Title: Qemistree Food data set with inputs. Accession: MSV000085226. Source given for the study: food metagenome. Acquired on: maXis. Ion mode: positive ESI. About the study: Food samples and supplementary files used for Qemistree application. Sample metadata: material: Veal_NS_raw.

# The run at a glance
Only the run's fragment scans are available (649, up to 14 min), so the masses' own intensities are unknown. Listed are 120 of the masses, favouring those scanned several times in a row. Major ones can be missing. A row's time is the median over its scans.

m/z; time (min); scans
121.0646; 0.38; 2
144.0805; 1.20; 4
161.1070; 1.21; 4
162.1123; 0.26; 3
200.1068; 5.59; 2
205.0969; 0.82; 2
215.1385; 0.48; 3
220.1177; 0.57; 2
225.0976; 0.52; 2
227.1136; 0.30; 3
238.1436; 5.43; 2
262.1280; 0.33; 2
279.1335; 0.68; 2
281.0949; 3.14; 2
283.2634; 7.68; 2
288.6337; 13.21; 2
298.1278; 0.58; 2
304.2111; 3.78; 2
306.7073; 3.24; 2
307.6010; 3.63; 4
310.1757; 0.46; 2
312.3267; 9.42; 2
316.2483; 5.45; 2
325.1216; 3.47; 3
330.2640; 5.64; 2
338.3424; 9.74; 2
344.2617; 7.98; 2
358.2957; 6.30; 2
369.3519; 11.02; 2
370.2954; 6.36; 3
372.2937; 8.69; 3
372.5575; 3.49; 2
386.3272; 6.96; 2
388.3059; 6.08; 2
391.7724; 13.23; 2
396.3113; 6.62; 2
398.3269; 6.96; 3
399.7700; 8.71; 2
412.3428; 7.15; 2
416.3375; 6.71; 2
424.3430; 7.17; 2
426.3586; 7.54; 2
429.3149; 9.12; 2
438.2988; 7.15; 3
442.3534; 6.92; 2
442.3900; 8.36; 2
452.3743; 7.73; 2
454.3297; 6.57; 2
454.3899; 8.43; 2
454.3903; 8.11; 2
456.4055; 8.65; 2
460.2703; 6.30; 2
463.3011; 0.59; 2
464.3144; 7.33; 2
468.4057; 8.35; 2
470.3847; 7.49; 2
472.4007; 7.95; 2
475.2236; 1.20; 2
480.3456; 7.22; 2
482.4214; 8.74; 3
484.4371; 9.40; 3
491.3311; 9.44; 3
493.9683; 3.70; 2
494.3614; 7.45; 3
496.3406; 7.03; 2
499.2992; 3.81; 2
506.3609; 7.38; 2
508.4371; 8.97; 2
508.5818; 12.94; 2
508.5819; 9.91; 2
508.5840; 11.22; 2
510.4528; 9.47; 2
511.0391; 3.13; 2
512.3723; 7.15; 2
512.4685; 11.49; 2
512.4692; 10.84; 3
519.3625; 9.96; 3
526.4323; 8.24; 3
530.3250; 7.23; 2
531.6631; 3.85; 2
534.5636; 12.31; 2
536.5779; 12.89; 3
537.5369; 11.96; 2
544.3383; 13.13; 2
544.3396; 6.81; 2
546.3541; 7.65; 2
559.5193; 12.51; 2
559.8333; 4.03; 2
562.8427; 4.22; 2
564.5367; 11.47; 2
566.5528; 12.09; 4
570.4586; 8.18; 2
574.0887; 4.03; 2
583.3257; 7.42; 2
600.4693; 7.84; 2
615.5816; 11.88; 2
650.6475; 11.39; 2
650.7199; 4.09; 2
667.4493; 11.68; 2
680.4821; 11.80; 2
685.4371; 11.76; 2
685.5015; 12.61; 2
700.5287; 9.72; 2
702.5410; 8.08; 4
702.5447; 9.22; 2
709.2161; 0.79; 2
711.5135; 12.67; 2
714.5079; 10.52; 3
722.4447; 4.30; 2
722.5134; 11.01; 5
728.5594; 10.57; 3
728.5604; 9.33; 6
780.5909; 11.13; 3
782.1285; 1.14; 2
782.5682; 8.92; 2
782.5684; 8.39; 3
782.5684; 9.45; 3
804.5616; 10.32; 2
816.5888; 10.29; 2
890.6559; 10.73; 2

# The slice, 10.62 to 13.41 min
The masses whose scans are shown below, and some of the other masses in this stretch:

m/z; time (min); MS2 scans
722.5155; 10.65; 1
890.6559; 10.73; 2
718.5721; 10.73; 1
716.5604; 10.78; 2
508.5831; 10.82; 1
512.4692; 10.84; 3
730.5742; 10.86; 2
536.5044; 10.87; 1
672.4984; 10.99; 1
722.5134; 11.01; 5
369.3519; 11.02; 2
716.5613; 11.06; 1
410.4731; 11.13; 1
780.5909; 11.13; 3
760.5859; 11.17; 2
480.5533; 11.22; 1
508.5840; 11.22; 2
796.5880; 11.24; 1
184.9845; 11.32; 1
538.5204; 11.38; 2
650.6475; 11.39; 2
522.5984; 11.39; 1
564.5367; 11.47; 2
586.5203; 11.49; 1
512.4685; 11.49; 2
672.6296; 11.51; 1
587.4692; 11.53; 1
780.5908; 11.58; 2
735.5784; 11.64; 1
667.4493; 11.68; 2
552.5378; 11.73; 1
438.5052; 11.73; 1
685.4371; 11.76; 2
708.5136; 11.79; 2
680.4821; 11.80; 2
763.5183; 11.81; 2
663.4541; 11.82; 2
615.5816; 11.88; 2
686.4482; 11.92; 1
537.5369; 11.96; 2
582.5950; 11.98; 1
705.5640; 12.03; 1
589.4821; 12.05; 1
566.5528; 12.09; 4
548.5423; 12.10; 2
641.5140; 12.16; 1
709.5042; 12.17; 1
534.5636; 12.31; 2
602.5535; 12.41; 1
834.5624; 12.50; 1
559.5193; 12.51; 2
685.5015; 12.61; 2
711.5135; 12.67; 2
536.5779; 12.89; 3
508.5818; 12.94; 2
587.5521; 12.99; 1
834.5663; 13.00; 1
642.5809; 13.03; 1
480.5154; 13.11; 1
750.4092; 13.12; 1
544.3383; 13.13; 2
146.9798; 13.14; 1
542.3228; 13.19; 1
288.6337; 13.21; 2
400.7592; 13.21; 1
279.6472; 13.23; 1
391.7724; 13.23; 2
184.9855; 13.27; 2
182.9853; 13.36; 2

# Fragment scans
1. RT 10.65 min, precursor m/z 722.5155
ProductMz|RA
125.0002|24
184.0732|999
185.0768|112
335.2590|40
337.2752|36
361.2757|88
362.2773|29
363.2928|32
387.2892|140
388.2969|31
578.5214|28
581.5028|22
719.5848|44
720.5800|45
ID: Tentative composition C41H73NO7P+. Estimated probability 0.67. Likely class: Glycerophospholipids.
Peaks: m/z 361.2757 C23H37O3+; m/z 387.2892 C25H39O3+

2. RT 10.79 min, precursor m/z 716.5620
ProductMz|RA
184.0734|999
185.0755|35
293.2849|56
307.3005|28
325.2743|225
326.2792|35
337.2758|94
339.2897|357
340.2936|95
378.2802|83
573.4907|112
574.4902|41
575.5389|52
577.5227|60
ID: Tentative composition C40H79NO7P+. Estimated probability 0.88. Likely class: Glycerophospholipids.
Peaks: m/z 293.2849 C20H37O+; m/z 325.2743 C20H37O3+; m/z 337.2758 C21H37O3+; m/z 339.2897 C21H39O3+; m/z 378.2802 C26H36NO+; m/z 573.4907 C37H65O4+; m/z 575.5389 C38H71O3+ loss of C2H8NO4P; m/z 577.5227 C37H69O4+ loss of C3H10NO3P

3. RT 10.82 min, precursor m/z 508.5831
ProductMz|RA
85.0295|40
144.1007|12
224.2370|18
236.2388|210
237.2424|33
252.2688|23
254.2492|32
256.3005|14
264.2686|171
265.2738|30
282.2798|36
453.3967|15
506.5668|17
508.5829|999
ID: Tentative composition C35H74N+. A better scan would help confirm this.

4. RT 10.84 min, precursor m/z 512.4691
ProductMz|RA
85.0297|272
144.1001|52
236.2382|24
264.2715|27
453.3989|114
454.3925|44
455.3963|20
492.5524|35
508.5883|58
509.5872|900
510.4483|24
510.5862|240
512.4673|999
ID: The ion is C31H62NO4+. A better scan would help confirm this.

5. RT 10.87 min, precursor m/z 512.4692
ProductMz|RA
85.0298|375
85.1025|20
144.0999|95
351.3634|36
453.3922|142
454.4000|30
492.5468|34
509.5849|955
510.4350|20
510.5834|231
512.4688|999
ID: The ion is C31H62NO4+. A better scan would help confirm this.

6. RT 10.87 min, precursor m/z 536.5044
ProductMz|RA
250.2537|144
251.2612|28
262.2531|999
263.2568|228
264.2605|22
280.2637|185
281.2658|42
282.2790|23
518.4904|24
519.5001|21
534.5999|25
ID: A weak lead: Cer 34:2;O2, C34H65NO3, [M+H]+. Estimated probability 0.54.
Peaks: m/z 250.2537 C17H32N+; m/z 262.2531 C18H32N+; m/z 280.2637 C18H34NO+

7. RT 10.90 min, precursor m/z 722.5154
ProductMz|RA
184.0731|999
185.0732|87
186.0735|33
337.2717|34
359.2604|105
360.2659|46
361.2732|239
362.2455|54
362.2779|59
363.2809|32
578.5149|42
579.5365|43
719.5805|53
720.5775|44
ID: The ion is C41H73NO7P+. Estimated probability 0.92. Likely class: Glycerophospholipids. A better scan would help confirm this.
Peaks: m/z 361.2732 C23H37O3+; m/z 362.2455 C18H37NO4P+; m/z 578.5149 C36H68NO4+ loss of C5H5O3P; m/z 579.5365 C37H71O4+ loss of C4H2NO3P

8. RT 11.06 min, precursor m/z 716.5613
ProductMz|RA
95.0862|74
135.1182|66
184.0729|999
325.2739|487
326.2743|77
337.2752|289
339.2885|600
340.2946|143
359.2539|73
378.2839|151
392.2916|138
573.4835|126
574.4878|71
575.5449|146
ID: Tentative composition C40H79NO7P+. Estimated probability 0.88. Likely class: Glycerophospholipids.
Peaks: m/z 95.0862 C7H11+; m/z 325.2739 C20H37O3+; m/z 337.2752 C21H37O3+; m/z 339.2885 C21H39O3+; m/z 392.2916 C20H43NO4P+

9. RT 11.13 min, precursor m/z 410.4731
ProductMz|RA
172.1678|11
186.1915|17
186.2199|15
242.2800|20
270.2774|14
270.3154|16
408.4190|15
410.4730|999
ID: Tentative composition C28H60N+.

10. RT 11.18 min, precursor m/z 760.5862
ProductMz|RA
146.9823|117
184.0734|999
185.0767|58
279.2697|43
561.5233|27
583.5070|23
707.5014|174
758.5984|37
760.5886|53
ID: C42H83NO8P+; most likely C42H82NO8P as [M+H]+. No structure assigned. Estimated probability 0.96. Likely class: Glycerophospholipids.
Peaks: m/z 279.2697 C19H35O+; m/z 760.5886 C42H83NO8P+ precursor

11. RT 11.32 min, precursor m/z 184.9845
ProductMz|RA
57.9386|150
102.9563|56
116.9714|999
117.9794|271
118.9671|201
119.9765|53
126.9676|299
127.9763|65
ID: Likely inorganic or metal-containing ion. Estimated probability 0.80.

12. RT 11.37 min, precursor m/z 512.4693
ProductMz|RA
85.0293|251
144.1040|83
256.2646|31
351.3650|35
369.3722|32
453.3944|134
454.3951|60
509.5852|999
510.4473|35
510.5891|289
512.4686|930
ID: Neutral losses: C3H9N to 453.3944. Small ions: 85.0293 C4H5O2+.

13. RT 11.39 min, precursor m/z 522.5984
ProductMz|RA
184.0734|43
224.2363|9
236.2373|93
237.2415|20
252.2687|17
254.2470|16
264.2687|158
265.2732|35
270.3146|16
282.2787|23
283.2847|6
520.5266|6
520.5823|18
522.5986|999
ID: Tentative composition C36H76N+.

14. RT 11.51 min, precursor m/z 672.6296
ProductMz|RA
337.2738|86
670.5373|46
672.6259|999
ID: Probably Cer 42:1;O2, C42H83NO3, as [M+Na]+. Another ion of the same compound would help confirm this. Estimated probability 0.81.
Peaks: m/z 337.2738 C21H37O3+; m/z 672.6259 C42H83NNaO3+ precursor

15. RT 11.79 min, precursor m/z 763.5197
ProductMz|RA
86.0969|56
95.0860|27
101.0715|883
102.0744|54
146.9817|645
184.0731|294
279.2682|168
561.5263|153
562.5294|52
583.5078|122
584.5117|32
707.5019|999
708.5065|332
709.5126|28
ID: Small ions: 101.0715 C4H9N2O+, 86.0969 C5H12N+.

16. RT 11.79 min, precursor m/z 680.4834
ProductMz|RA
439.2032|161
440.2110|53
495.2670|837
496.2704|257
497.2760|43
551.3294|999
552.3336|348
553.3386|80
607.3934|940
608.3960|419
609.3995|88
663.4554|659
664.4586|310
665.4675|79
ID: Likely Tris(2,4-di-tert-butylphenyl)phosphate, CC(C)(C)c1ccc(OP(=O)(Oc2ccc(C(C)(C)C)cc2C(C)(C)C)Oc2ccc(C(C)(C)C)cc2C(C)(C)C)c(C(C)(C)C)c1 (C42H63O4P, [M+NH4]+). Estimated probability 0.80. Likely class: Organic phosphoric acids and derivatives.
Ranked candidates for C42H63O4P [M+NH4]+: Tris(2,4-di-tert-butylphenyl)phosphate, CC(C)(C)c1ccc(OP(=O)(Oc2ccc(C(C)(C)C)cc2C(C)(C)C)Oc2ccc(C(C)(C)C)cc2C(C)(C)C)c(C(C)(C)C)c1 (80%); not listed (20%)
Peaks: m/z 439.2032 C26H32O4P+; m/z 495.2670 C30H40O4P+ loss of C12H27N; m/z 551.3294 C34H48O4P+ loss of C8H19N; m/z 607.3934 C38H56O4P+ loss of C4H11N; m/z 663.4554 C42H64O4P+ loss of NH3

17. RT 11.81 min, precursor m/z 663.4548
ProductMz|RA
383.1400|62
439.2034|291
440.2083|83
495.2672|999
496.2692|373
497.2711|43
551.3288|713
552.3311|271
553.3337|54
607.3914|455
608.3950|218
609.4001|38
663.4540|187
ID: Elutes with scan 16, and the two masses fit one molecule, C42H63O4P, as [M+NH4]+ there and [M+H]+ here. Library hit: Tris(2,4-di-tert-butylphenyl)phosphate; C42H63O4P; [M+H]+; CC(C)(C)c1ccc(OP(=O)(Oc2ccc(C(C)(C)C)cc2C(C)(C)C)Oc2ccc(C(C)(C)C)cc2C(C)(C)C)c(C(C)(C)C)c1. (Organic phosphoric acids and derivatives).
Peaks: m/z 383.1400 C22H24O4P+; m/z 439.2034 C26H32O4P+; m/z 495.2672 C30H40O4P+ loss of C12H24; m/z 551.3288 C34H48O4P+ loss of C8H16; m/z 607.3914 C38H56O4P+ loss of C4H8; m/z 663.4540 C42H64O4P+ precursor

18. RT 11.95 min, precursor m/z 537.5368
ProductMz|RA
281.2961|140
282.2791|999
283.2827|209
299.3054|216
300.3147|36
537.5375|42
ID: [M+H]+ of C34H68N2O2; a weak lead is N-[2-(hexadecanoylamino)ethyl]hexadecanamide, CCCCCCCCCCCCCCCC(=O)NCCNC(=O)CCCCCCCCCCCCCCC or something close to it. Estimated probability 0.68. Likely class: Fatty Acyls.
Peaks: m/z 281.2961 C18H37N2+; m/z 282.2791 C18H36NO+; m/z 299.3054 C18H39N2O+; m/z 537.5375 C34H69N2O2+ precursor

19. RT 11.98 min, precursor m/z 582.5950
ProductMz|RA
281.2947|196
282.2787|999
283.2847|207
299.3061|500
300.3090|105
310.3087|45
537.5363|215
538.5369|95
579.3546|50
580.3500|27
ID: Likely N-[2-(hexadecanoylamino)ethyl]octadecanamide, CCCCCCCCCCCCCCCCCC(=O)NCCNC(=O)CCCCCCCCCCCCCCC or a close isomer (C36H72N2O2, [M+NH4]+). Estimated probability 0.71.
Peaks: m/z 281.2947 C18H37N2+; m/z 282.2787 C18H36NO+; m/z 299.3061 C18H39N2O+; m/z 537.5363 C34H69N2O2+ loss of C2H7N

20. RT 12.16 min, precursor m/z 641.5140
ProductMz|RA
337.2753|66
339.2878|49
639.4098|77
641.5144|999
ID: Tentative composition C41H69O5+. Estimated probability 0.78.
Peaks: m/z 337.2753 C21H37O3+; m/z 339.2878 C21H39O3+; m/z 641.5144 C41H69O5+ precursor

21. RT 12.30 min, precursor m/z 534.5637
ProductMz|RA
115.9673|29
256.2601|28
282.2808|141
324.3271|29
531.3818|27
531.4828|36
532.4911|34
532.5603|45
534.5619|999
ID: [M+H]+ of C36H71NO; a weak lead is N-octadecyloctadec-9-enamide, CCCCCCCCC=CCCCCCCCC(=O)NCCCCCCCCCCCCCCCCCC or something close to it.

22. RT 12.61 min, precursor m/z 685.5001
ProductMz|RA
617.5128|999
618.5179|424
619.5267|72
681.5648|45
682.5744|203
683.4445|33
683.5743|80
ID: Formula candidates: C46H69O2S+ 0.10.

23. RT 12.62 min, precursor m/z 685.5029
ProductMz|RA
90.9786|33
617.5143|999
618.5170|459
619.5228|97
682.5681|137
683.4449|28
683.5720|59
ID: Formula candidates: C46H69O2S+ 0.45.

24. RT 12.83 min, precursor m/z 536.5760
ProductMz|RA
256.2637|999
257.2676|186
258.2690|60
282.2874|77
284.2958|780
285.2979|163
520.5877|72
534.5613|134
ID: Tentative composition C36H74NO+. Estimated probability 0.69.
Ranked candidates for C36H73NO [M+H]+: N-octadecyloctadecanamide, CCCCCCCCCCCCCCCCCCNC(=O)CCCCCCCCCCCCCCCCC (13%); CCCCCCCCCCCCCCCCCCCCNC(=O)CCCCCCCCCCCCCCC (in silico) (13%); not listed (74%)
Peaks: m/z 256.2637 C16H34NO+; m/z 284.2958 C18H38NO+

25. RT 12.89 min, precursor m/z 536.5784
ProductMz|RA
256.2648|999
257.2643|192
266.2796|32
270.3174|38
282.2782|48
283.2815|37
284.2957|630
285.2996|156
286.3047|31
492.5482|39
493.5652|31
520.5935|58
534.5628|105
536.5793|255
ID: Tentative composition C36H74NO+. Estimated probability 0.69.
Ranked candidates for C36H73NO [M+H]+: N-octadecyloctadecanamide, CCCCCCCCCCCCCCCCCCNC(=O)CCCCCCCCCCCCCCCCC (13%); CCCCCCCCCCCCCCCCCCCCNC(=O)CCCCCCCCCCCCCCC (in silico) (13%); not listed (74%)
Peaks: m/z 256.2648 C16H34NO+; m/z 282.2782 C18H36NO+; m/z 284.2957 C18H38NO+; m/z 536.5793 C36H74NO+ precursor

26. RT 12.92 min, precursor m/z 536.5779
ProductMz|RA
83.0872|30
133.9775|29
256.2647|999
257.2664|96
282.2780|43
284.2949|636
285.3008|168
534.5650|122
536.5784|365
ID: Tentative composition C36H74NO+. Estimated probability 0.69.
Ranked candidates for C36H73NO [M+H]+: N-octadecyloctadecanamide, CCCCCCCCCCCCCCCCCCNC(=O)CCCCCCCCCCCCCCCCC (13%); CCCCCCCCCCCCCCCCCCCCNC(=O)CCCCCCCCCCCCCCC (in silico) (13%); not listed (74%)
Peaks: m/z 256.2647 C16H34NO+; m/z 282.2780 C18H36NO+; m/z 284.2949 C18H38NO+; m/z 536.5784 C36H74NO+ precursor

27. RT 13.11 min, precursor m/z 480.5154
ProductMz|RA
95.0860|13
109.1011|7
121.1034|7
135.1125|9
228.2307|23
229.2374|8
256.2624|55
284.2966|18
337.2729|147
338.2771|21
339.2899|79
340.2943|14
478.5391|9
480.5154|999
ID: Tentative composition C32H66NO+. This spectrum alone may not be enough to confirm it.

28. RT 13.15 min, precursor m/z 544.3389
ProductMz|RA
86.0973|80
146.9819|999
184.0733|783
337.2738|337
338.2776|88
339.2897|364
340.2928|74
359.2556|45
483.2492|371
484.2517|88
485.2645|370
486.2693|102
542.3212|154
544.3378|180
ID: Tentative composition C28H51NO7P+. A better scan would help confirm this. Estimated probability 0.84.
Peaks: m/z 86.0973 C5H12N+; m/z 337.2738 C21H37O3+; m/z 339.2897 C21H39O3+; m/z 485.2645 C25H42O7P+ loss of C3H9N; m/z 544.3378 C28H51NO7P+ precursor

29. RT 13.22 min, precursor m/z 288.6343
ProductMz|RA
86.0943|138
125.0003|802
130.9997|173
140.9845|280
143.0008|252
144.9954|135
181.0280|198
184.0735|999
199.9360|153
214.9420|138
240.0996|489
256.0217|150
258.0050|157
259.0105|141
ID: No confident match or formula.

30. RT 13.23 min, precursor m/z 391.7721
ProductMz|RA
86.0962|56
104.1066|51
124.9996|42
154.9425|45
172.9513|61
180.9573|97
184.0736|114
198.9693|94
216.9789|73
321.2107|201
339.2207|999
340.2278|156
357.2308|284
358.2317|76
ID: Small ions: 104.1066 C5H14NO+, 86.0962 C5H12N+.

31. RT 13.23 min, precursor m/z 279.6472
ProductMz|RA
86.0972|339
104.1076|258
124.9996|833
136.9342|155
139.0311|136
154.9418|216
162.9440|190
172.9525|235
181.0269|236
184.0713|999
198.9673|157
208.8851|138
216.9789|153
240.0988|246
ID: Unassigned.

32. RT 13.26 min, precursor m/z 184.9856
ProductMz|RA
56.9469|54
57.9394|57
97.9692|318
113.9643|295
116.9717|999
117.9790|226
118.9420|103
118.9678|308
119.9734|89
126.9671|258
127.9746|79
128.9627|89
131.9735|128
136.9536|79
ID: Likely inorganic or metal-containing ion. Estimated probability 0.80.

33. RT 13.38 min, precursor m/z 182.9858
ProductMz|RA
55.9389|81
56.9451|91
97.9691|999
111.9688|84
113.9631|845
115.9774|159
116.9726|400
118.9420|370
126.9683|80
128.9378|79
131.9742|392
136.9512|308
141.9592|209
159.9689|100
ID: Likely inorganic or metal-containing ion. Estimated probability 0.80.

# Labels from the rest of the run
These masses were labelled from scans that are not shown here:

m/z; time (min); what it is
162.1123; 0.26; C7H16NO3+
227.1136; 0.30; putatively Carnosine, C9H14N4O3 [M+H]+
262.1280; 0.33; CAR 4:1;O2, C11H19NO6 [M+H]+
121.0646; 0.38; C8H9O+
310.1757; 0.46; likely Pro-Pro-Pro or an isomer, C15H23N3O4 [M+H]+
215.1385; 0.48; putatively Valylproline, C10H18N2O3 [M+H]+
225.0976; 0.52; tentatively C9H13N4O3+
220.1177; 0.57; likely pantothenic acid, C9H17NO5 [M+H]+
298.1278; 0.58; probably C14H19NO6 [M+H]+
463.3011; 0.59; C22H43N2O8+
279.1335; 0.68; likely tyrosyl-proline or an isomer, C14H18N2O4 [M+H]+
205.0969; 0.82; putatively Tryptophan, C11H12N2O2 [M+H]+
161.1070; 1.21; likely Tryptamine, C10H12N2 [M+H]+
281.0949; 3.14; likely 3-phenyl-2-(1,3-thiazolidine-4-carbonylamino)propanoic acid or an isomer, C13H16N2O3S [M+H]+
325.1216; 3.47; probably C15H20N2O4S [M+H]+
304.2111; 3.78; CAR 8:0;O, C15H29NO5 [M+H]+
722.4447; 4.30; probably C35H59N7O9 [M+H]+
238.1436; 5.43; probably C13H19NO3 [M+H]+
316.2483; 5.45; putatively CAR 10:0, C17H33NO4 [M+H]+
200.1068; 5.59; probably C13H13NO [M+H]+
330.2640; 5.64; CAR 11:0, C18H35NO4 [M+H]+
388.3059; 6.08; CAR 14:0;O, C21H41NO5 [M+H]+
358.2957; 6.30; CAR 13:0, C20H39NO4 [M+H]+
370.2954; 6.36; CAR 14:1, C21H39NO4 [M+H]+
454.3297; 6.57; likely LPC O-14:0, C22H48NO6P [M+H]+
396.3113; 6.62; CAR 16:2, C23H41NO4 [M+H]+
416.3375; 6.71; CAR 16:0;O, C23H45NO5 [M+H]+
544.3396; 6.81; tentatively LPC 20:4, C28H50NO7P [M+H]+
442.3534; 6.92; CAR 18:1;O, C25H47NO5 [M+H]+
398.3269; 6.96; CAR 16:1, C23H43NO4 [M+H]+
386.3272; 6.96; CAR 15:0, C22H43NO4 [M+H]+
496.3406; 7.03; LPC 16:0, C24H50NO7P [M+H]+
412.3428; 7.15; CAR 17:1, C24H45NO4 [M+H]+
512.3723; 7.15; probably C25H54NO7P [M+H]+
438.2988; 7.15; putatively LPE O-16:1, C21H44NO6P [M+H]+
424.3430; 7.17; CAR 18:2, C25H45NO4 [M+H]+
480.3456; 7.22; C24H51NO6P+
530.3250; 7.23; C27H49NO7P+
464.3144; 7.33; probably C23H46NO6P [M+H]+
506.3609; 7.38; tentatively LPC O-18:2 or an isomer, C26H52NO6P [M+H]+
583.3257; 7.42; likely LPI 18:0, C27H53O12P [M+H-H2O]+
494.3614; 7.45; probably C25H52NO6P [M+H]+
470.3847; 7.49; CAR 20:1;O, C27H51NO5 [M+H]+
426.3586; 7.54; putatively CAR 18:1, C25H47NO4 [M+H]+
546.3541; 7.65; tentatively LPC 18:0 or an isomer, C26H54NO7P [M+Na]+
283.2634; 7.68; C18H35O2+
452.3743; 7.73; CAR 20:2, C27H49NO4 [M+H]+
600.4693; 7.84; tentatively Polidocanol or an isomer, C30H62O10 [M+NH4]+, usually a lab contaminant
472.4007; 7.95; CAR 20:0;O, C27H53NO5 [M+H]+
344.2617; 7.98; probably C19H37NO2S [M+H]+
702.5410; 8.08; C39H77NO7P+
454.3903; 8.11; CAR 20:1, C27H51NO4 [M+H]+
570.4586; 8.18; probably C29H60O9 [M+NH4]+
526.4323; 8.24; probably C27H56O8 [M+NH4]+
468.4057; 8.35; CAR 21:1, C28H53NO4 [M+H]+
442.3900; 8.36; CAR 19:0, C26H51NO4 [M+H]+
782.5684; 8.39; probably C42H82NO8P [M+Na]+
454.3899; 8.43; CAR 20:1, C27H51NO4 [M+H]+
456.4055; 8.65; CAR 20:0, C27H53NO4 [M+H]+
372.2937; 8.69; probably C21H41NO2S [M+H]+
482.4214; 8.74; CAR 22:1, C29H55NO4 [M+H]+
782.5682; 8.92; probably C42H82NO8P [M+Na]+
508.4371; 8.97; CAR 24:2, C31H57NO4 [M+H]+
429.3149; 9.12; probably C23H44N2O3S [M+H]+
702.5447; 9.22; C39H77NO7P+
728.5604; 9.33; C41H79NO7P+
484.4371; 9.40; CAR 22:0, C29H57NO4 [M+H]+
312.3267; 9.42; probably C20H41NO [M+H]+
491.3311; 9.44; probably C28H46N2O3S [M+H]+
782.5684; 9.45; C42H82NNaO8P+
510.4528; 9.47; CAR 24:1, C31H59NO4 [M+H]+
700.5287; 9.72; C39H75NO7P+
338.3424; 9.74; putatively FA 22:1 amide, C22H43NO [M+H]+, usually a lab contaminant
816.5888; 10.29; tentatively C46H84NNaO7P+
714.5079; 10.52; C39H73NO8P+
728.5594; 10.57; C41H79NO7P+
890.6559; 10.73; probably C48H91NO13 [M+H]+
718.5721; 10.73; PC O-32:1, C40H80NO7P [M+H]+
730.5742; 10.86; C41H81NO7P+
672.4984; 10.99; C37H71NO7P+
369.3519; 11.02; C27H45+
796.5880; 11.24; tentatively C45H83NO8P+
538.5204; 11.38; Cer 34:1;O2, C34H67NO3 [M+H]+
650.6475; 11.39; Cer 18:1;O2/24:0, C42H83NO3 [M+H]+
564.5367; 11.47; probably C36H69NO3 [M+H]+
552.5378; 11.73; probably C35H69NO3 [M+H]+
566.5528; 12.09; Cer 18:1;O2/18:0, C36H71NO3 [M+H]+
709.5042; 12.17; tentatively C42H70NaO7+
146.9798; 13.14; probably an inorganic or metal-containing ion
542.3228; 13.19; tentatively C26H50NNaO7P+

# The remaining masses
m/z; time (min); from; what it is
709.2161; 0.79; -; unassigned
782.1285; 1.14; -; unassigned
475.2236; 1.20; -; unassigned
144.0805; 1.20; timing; probably [M+H-NH3]+ of the molecule that gives 161.1070 (likely Tryptamine)
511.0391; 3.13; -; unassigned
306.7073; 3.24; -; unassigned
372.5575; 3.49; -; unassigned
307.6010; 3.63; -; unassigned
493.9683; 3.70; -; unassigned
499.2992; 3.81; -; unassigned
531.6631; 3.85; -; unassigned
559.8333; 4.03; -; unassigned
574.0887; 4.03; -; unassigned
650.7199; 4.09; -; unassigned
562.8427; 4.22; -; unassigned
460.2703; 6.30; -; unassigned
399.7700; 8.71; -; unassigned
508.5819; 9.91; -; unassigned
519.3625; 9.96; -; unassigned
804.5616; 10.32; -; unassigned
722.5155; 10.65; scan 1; tentatively C41H73NO7P+
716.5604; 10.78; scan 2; tentatively C40H79NO7P+
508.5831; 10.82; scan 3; tentatively C35H74N+
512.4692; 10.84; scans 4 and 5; probably C31H62NO4+
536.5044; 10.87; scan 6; tentatively Cer 34:2;O2, C34H65NO3 [M+H]+
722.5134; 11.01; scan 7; probably C41H73NO7P+
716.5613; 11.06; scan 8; tentatively C40H79NO7P+
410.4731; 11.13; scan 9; tentatively C28H60N+
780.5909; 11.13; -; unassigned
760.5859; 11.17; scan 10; probably C42H82NO8P [M+H]+
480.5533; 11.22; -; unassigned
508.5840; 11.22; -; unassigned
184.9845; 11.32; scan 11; probably an inorganic or metal-containing ion
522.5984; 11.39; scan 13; tentatively C36H76N+
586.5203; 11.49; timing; probably [M+Na]+ of the molecule that gives 564.5367 (C36H69NO3)
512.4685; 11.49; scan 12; unassigned
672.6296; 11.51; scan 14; likely Cer 42:1;O2, C42H83NO3 [M+Na]+
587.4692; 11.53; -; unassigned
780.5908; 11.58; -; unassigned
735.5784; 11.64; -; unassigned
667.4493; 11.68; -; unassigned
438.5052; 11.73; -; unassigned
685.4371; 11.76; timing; probably [M+Na]+ of the molecule that gives 663.4541 (putatively Tris(2,4-di-tert-butylphenyl)phosphate), usually a lab contaminant
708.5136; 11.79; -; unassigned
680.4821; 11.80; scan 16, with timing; probably [M+NH4]+ of the molecule that gives 663.4541 (putatively Tris(2,4-di-tert-butylphenyl)phosphate), usually a lab contaminant
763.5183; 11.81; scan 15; unassigned
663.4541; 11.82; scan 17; putatively Tris(2,4-di-tert-butylphenyl)phosphate, C42H63O4P [M+H]+, usually a lab contaminant
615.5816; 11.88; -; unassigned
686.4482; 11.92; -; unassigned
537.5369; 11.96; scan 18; tentatively N-[2-(hexadecanoylamino)ethyl]hexadecanamide or an isomer, C34H68N2O2 [M+H]+, usually a lab contaminant
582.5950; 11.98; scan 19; likely N-[2-(hexadecanoylamino)ethyl]octadecanamide or an isomer, C36H72N2O2 [M+NH4]+, usually a lab contaminant
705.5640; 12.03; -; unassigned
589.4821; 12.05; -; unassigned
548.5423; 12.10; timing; probably [M+H-H2O]+ of the molecule that gives 566.5528 (Cer 18:1;O2/18:0)
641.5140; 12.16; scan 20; tentatively C41H69O5+
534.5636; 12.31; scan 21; tentatively N-octadecyloctadec-9-enamide or an isomer, C36H71NO [M+H]+, usually a lab contaminant
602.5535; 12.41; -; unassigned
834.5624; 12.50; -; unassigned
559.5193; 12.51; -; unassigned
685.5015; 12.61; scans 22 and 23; unassigned
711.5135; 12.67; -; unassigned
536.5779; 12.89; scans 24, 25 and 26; tentatively C36H74NO+
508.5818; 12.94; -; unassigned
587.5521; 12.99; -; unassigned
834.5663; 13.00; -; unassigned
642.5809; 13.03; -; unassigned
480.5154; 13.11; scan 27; tentatively C32H66NO+
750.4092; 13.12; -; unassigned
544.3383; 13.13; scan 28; tentatively C28H51NO7P+
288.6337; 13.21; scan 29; unassigned
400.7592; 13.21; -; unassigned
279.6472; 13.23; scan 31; unassigned
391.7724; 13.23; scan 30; unassigned
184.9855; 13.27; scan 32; probably an inorganic or metal-containing ion
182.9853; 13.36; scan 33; probably an inorganic or metal-containing ion

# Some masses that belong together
- At 1.21 min, 2 masses probably come from one molecule, likely Tryptamine (C10H12N2): 161.1070 [M+H]+ and 144.0805 [M+H-NH3]+.
- At 11.47 min, 2 masses probably come from one molecule, C36H69NO3: 564.5367 [M+H]+ and 586.5203 [M+Na]+.
- At 11.82 min, 3 masses probably come from one molecule, putatively Tris(2,4-di-tert-butylphenyl)phosphate (C42H63O4P), usually a lab contaminant: 663.4541 [M+H]+, 685.4371 [M+Na]+ and 680.4821 [M+NH4]+.
- At 12.09 min, 2 masses probably come from one molecule, Cer 18:1;O2/18:0 (C36H71NO3): 566.5528 [M+H]+ and 548.5423 [M+H-H2O]+.